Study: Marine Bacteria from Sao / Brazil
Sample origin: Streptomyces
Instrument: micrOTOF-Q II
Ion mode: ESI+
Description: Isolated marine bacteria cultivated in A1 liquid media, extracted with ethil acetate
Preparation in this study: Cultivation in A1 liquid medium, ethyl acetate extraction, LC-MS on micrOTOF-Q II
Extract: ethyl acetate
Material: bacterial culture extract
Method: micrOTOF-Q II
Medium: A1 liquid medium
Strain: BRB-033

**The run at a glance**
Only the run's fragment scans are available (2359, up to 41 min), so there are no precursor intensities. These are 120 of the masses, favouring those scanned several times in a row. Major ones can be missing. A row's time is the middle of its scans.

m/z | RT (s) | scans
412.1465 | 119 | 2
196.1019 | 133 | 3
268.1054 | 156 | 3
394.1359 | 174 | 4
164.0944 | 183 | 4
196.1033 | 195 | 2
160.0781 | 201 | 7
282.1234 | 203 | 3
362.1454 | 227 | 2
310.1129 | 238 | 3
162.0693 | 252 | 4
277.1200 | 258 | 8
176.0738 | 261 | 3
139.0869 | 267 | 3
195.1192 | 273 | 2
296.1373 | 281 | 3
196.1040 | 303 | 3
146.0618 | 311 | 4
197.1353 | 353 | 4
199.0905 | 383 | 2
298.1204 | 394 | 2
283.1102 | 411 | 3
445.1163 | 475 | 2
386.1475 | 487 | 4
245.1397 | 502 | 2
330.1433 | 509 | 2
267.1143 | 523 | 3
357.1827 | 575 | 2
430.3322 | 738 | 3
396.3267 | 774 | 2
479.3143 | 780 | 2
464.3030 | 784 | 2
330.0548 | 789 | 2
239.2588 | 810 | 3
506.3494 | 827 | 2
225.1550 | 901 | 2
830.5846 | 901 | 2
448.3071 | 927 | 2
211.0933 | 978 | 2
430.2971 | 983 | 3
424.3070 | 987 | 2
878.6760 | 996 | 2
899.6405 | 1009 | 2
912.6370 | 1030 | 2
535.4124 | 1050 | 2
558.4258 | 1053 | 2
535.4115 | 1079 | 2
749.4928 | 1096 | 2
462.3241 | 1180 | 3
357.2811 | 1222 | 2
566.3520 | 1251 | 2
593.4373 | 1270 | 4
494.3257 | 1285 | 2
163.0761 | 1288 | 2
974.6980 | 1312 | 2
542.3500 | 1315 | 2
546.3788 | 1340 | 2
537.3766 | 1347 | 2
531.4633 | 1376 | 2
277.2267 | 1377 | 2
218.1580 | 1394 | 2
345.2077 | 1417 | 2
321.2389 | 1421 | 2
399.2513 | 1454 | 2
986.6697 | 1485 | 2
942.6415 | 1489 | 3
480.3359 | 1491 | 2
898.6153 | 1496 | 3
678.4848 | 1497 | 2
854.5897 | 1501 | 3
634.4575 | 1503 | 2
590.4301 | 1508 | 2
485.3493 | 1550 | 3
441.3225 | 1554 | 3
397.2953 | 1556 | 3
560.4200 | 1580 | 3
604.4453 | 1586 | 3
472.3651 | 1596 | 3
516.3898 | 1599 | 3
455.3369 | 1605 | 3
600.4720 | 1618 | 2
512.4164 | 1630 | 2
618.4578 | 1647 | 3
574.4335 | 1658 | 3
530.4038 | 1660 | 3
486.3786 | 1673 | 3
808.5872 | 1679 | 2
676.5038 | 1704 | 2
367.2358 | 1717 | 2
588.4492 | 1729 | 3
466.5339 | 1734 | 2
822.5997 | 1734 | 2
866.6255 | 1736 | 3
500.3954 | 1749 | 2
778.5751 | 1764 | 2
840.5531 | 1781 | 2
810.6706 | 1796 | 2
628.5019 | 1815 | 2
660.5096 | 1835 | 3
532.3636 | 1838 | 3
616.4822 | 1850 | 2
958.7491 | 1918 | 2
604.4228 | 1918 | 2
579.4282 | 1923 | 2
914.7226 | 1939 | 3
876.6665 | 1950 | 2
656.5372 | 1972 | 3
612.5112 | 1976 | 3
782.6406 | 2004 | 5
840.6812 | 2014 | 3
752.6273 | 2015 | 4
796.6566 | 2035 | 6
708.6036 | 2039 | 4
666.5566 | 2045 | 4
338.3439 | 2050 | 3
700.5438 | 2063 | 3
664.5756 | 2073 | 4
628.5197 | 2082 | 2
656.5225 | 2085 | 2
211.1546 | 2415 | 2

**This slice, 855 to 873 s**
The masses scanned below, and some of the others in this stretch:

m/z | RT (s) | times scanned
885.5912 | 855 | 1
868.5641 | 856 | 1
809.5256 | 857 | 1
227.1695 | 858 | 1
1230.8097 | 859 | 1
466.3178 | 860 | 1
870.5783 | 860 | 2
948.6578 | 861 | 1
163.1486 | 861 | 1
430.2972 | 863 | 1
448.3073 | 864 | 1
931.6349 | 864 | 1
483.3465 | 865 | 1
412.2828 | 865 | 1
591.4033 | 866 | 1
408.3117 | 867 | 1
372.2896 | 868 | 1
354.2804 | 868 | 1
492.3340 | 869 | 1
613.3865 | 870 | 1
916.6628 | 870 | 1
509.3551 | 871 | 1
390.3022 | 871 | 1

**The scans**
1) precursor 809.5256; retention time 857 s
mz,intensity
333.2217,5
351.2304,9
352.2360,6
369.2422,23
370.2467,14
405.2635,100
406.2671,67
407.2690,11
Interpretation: Composition C48H73O10+; not identified further. Class: Steroids and steroid derivatives.
Peaks: 351.2304 C24H31O2+; 369.2422 C24H33O3+; 405.2635 C24H37O5+

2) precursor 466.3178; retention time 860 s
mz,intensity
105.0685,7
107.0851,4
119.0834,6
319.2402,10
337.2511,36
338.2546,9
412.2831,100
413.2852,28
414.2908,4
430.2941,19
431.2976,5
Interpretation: Composition C26H44NO6+; not identified further. Class: Steroids and steroid derivatives.
Peaks: 105.0685 C8H9+; 107.0851 C8H11+; 119.0834 C9H11+; 319.2402 C24H31+; 337.2511 C24H33O+; 412.2831 C26H38NO3+ loss of 3 H2O; 430.2941 C26H40NO4+ loss of 2 H2O

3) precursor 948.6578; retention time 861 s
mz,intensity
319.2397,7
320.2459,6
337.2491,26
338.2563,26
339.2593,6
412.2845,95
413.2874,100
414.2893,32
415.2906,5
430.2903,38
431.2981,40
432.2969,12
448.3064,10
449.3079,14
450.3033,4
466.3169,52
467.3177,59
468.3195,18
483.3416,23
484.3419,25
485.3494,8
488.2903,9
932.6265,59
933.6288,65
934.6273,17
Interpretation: Tentatively glycocholic acid, CC(CCC(=O)NCC(=O)O)C1CCC2C3C(O)CC4CC(O)CCC4(C)C3CC(O)C12C (C26H43NO6, [2M+NH4]+). Class: Steroids and steroid derivatives. This ion alone may not settle the call.
Peaks: 338.2563 C22H32N3+; 431.2981 C23H43O7+; 449.3079 C23H45O8+; 450.3033 C22H44NO8+; 934.6273 C51H88N3O12+ loss of CH2

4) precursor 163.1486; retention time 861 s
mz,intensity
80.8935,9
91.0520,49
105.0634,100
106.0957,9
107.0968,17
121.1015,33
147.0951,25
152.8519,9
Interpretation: Losses from the precursor: C3H6 to 121.1015. Fragments with one fitting formula: 121.1015 C9H13+.

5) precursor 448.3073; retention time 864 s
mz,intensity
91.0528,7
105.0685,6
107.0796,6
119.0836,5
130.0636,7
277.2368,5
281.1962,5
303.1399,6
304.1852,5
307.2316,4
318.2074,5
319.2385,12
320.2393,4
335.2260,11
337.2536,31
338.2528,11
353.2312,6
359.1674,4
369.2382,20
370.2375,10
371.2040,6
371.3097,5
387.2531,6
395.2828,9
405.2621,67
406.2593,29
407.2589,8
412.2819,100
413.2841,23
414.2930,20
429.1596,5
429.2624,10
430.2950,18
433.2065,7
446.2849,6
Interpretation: Appears at about the same time as scan 3, and the two masses fit one molecule, C26H43NO6, as [2M+NH4]+ there and [M+H-H2O]+ here. glycocholic acid, CC(CCC(=O)NCC(=O)O)C1CCC2C3C(O)CC4CC(O)CCC4(C)C3CC(O)C12C or a close isomer (C26H43NO6, [M+H-H2O]+).
Peaks: 91.0528 C7H7+; 105.0685 C8H9+; 119.0836 C9H11+; 130.0636 C9H8N+; 277.2368 C15H33O4+ loss of C11H9NO; 318.2074 C19H28NO3+ loss of C7H14O2; 319.2385 C24H31+; 337.2536 C24H33O+; 353.2312 C20H33O5+ loss of C6H9N; 369.2382 C24H33O3+; 370.2375 C23H32NO3+; 387.2531 C24H35O4+ loss of C2H7NO; 405.2621 C24H37O5+ loss of C2H5N; 406.2593 C23H36NO5+ loss of C3H6; 412.2819 C26H38NO3+ loss of 2 H2O; 430.2950 C26H40NO4+ loss of H2O
Structure candidates for C26H43NO6 [M+H-H2O]+, most likely first: 0.44 glycocholic acid, CC(CCC(=O)NCC(=O)O)C1CCC2C3C(O)CC4CC(O)CCC4(C)C3CC(O)C12C; 0.08 CC(CCC(=O)NCC(=O)O)C1CCC2C3CC(O)C4CC(O)CCC4(C)C3CC(O)C12C; 0.48 something else

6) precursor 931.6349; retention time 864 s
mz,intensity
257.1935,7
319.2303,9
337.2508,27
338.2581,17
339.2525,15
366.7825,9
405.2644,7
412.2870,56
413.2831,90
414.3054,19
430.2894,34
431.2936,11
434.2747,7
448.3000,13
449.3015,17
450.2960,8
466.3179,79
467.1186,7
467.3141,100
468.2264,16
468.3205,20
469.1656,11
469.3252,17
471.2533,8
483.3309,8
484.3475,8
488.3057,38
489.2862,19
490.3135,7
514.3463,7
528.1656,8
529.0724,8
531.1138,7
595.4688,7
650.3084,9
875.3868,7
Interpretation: Comes out with scan 5, and together they fit one molecule, C26H43NO6, as [M+H-H2O]+ there and [2M+H]+ here. The ion is then C52H87N2O12+.
Peaks: 337.2508 C24H33O+; 339.2525 C20H35O4+; 434.2747 C21H40NO8+; 450.2960 C29H40NO3+; 468.2264 C34H30NO+; 468.3205 C33H42NO+; 484.3475 C23H50NO9+; 488.3057 C21H46NO11+; 514.3463 C31H48NO5+; 650.3084 C33H48NO12+

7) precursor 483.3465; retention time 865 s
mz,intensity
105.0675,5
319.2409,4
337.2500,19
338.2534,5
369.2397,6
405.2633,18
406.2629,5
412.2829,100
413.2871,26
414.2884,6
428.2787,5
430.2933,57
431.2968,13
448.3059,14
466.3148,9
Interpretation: Comes out with scan 5, and the two masses fit one molecule, C26H43NO6, as [M+H-H2O]+ there and [M+NH4]+ here. glycocholic acid, CC(CCC(=O)NCC(=O)O)C1CCC2C3C(O)CC4CC(O)CCC4(C)C3CC(O)C12C or a close isomer (C26H43NO6, [M+NH4]+). Class: Steroids and steroid derivatives.
Peaks: 319.2409 C24H31+; 405.2633 C24H37O5+; 412.2829 C26H38NO3+; 430.2933 C26H40NO4+ loss of 2 H2O + NH3; 448.3059 C26H42NO5+ loss of H2O + NH3; 466.3148 C26H44NO6+ loss of NH3
Structure candidates for C26H43NO6 [M+NH4]+, most likely first: 0.35 glycocholic acid, CC(CCC(=O)NCC(=O)O)C1CCC2C3C(O)CC4CC(O)CCC4(C)C3CC(O)C12C; 0.15 CC(CCC(=O)NCC(=O)O)C1CCC2C3(O)CCC4CC(O)CCC4(C)C3CC(O)C12C; 0.13 glycohyocholic acid, CC(CCC(=O)NCC(=O)O)C1CCC2C3C(O)C(O)C4CC(O)CCC4(C)C3CCC12C; 0.12 CC(CCC(=O)NCC(=O)O)C1CCC2C3CC(O)C4CC(O)CCC4(C)C3CC(O)C12C; 0.25 something else

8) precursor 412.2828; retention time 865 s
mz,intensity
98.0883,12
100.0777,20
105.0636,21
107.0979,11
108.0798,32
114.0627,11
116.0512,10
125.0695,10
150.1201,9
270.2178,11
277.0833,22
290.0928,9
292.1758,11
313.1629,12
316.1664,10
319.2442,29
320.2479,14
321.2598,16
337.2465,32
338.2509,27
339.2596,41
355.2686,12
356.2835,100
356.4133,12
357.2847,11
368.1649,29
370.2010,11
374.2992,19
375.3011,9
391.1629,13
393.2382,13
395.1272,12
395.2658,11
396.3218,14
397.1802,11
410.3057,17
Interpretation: Tentative composition C24H39NNaO3+. This ion alone may not settle the call. Much of the strong signal is not assigned to this ion.

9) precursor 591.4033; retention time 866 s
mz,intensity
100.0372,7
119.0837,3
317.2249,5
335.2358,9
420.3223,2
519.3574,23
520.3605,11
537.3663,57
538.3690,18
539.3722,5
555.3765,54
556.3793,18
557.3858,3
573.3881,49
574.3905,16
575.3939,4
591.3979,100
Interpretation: Ranked ion formulas (unconfirmed): C33H55N2O7+ 0.09. Losses from the precursor: H2O to 573.3881, 2 H2O to 555.3765, 3 H2O to 537.3663.

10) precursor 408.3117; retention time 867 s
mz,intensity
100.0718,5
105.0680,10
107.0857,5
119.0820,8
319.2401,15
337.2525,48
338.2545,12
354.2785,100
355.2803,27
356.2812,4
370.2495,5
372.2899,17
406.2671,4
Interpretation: Ion C24H42NO4+, likely [M+H]+ of C24H41NO4; structure open.
Peaks: 105.0680 C8H9+; 107.0857 C8H11+; 319.2401 C24H31+; 337.2525 C24H33O+; 354.2785 C24H36NO+ loss of 3 H2O; 372.2899 C24H38NO2+ loss of 2 H2O
Structure candidates for C24H41NO4 [M+H]+, most likely first: 0.20 CC(CCC(N)=O)C1CCC2C3C(O)CC4CC(O)CCC4(C)C3CC(O)C12C; 0.03 CC(CCC(N)=O)C1CCC2C3C(O)C(O)C4CC(O)CCC4(C)C3CCC12C (in silico); 0.77 something else

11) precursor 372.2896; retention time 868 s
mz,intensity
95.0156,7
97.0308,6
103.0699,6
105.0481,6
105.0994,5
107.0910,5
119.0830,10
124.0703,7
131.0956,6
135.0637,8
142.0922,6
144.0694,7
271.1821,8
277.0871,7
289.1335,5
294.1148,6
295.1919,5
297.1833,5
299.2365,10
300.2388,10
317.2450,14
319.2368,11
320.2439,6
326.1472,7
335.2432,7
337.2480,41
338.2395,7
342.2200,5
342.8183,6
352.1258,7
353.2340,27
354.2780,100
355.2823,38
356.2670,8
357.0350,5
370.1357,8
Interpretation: Elutes with scan 10, and the two masses fit one molecule, C24H41NO4, as [M+H]+ there and [M+H-2H2O]+ here. The ion is then C24H38NO2+.
Peaks: 299.2365 C21H31O+ loss of C3H7NO; 317.2450 C21H33O2+ loss of C3H5N; 319.2368 C24H31+ loss of 2 H2O + NH3; 337.2480 C24H33O+ loss of H2O + NH3; 354.2780 C24H36NO+ loss of H2O

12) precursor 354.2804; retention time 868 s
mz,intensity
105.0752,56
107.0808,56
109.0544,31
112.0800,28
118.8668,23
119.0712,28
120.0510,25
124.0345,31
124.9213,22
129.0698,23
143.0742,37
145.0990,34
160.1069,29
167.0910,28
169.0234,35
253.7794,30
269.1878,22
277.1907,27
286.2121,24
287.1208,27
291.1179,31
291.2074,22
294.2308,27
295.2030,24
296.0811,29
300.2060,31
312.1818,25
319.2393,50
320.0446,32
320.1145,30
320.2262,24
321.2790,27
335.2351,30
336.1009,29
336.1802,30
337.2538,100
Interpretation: Losses from the precursor: H2O + NH3 to 319.2393, C3H9N to 295.2030, C5H8 to 286.2121. Fragments with one fitting formula: 129.0698 C10H9+.

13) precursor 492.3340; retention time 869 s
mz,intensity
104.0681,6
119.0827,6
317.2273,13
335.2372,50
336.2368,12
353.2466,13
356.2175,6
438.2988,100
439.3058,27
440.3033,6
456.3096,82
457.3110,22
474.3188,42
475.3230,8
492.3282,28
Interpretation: Tentative composition C28H46NO6+. Class: Steroids and steroid derivatives.
Peaks: 317.2273 C17H33O5+ loss of C11H13NO; 336.2368 C16H34NO6+ loss of C12H12; 438.2988 C28H40NO3+ loss of 3 H2O; 456.3096 C28H42NO4+ loss of 2 H2O; 474.3188 C28H44NO5+ loss of H2O; 492.3282 C28H46NO6+ (precursor)

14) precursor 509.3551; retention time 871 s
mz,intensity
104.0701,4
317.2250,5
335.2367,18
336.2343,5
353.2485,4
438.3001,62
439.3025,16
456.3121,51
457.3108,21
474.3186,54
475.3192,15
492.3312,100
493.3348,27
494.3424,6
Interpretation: Ranked ion formulas (unconfirmed): C26H50N2NaO6+ 0.11.

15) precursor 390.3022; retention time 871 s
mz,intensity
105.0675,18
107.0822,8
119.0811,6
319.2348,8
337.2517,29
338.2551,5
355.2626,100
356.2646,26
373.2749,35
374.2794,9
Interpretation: Composition C24H40NO3+; not identified further. Class: Steroids and steroid derivatives.
Peaks: 105.0675 C8H9+; 337.2517 C24H33O+ loss of 2 H2O + NH3; 355.2626 C24H35O2+ loss of H2O + NH3; 373.2749 C24H37O3+ loss of NH3

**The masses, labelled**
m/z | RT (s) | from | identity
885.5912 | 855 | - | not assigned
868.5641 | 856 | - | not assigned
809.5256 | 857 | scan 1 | C48H73O10+
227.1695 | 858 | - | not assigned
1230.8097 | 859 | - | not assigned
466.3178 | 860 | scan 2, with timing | probably [M+H]+ of the molecule that gives 483.3465 (glycocholic acid or an isomer)
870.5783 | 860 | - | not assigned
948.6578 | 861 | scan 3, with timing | probably [2M+NH4]+ of the molecule that gives 483.3465 (glycocholic acid or an isomer)
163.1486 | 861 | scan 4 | not assigned
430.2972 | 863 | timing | probably [M+H-2H2O]+ of the molecule that gives 483.3465 (glycocholic acid or an isomer)
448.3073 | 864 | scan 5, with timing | probably [M+H-H2O]+ of the molecule that gives 483.3465 (glycocholic acid or an isomer)
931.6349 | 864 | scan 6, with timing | probably [2M+H]+ of the molecule that gives 483.3465 (glycocholic acid or an isomer)
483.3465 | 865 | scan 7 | glycocholic acid or an isomer, C26H43NO6 [M+NH4]+
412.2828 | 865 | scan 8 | tentatively C24H39NNaO3+ (the spectrum may be mixed)
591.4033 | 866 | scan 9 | not assigned
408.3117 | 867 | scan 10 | probably C24H41NO4 [M+H]+
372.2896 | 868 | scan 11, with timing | probably [M+H-2H2O]+ of the molecule that gives 408.3117 (C24H41NO4)
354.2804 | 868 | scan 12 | not assigned
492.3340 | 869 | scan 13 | tentatively C28H46NO6+
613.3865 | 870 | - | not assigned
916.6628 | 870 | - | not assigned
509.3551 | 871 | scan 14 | not assigned
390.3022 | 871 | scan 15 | C24H40NO3+

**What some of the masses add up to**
- At 865 s, 6 masses probably come from one molecule, glycocholic acid or an isomer (C26H43NO6): 483.3465 [M+NH4]+, 466.3178 [M+H]+, 448.3073 [M+H-H2O]+, 430.2972 [M+H-2H2O]+, 931.6349 [2M+H]+ and 948.6578 [2M+NH4]+.
- At 867 s, 2 masses probably come from one molecule, C24H41NO4: 408.3117 [M+H]+ and 372.2896 [M+H-2H2O]+.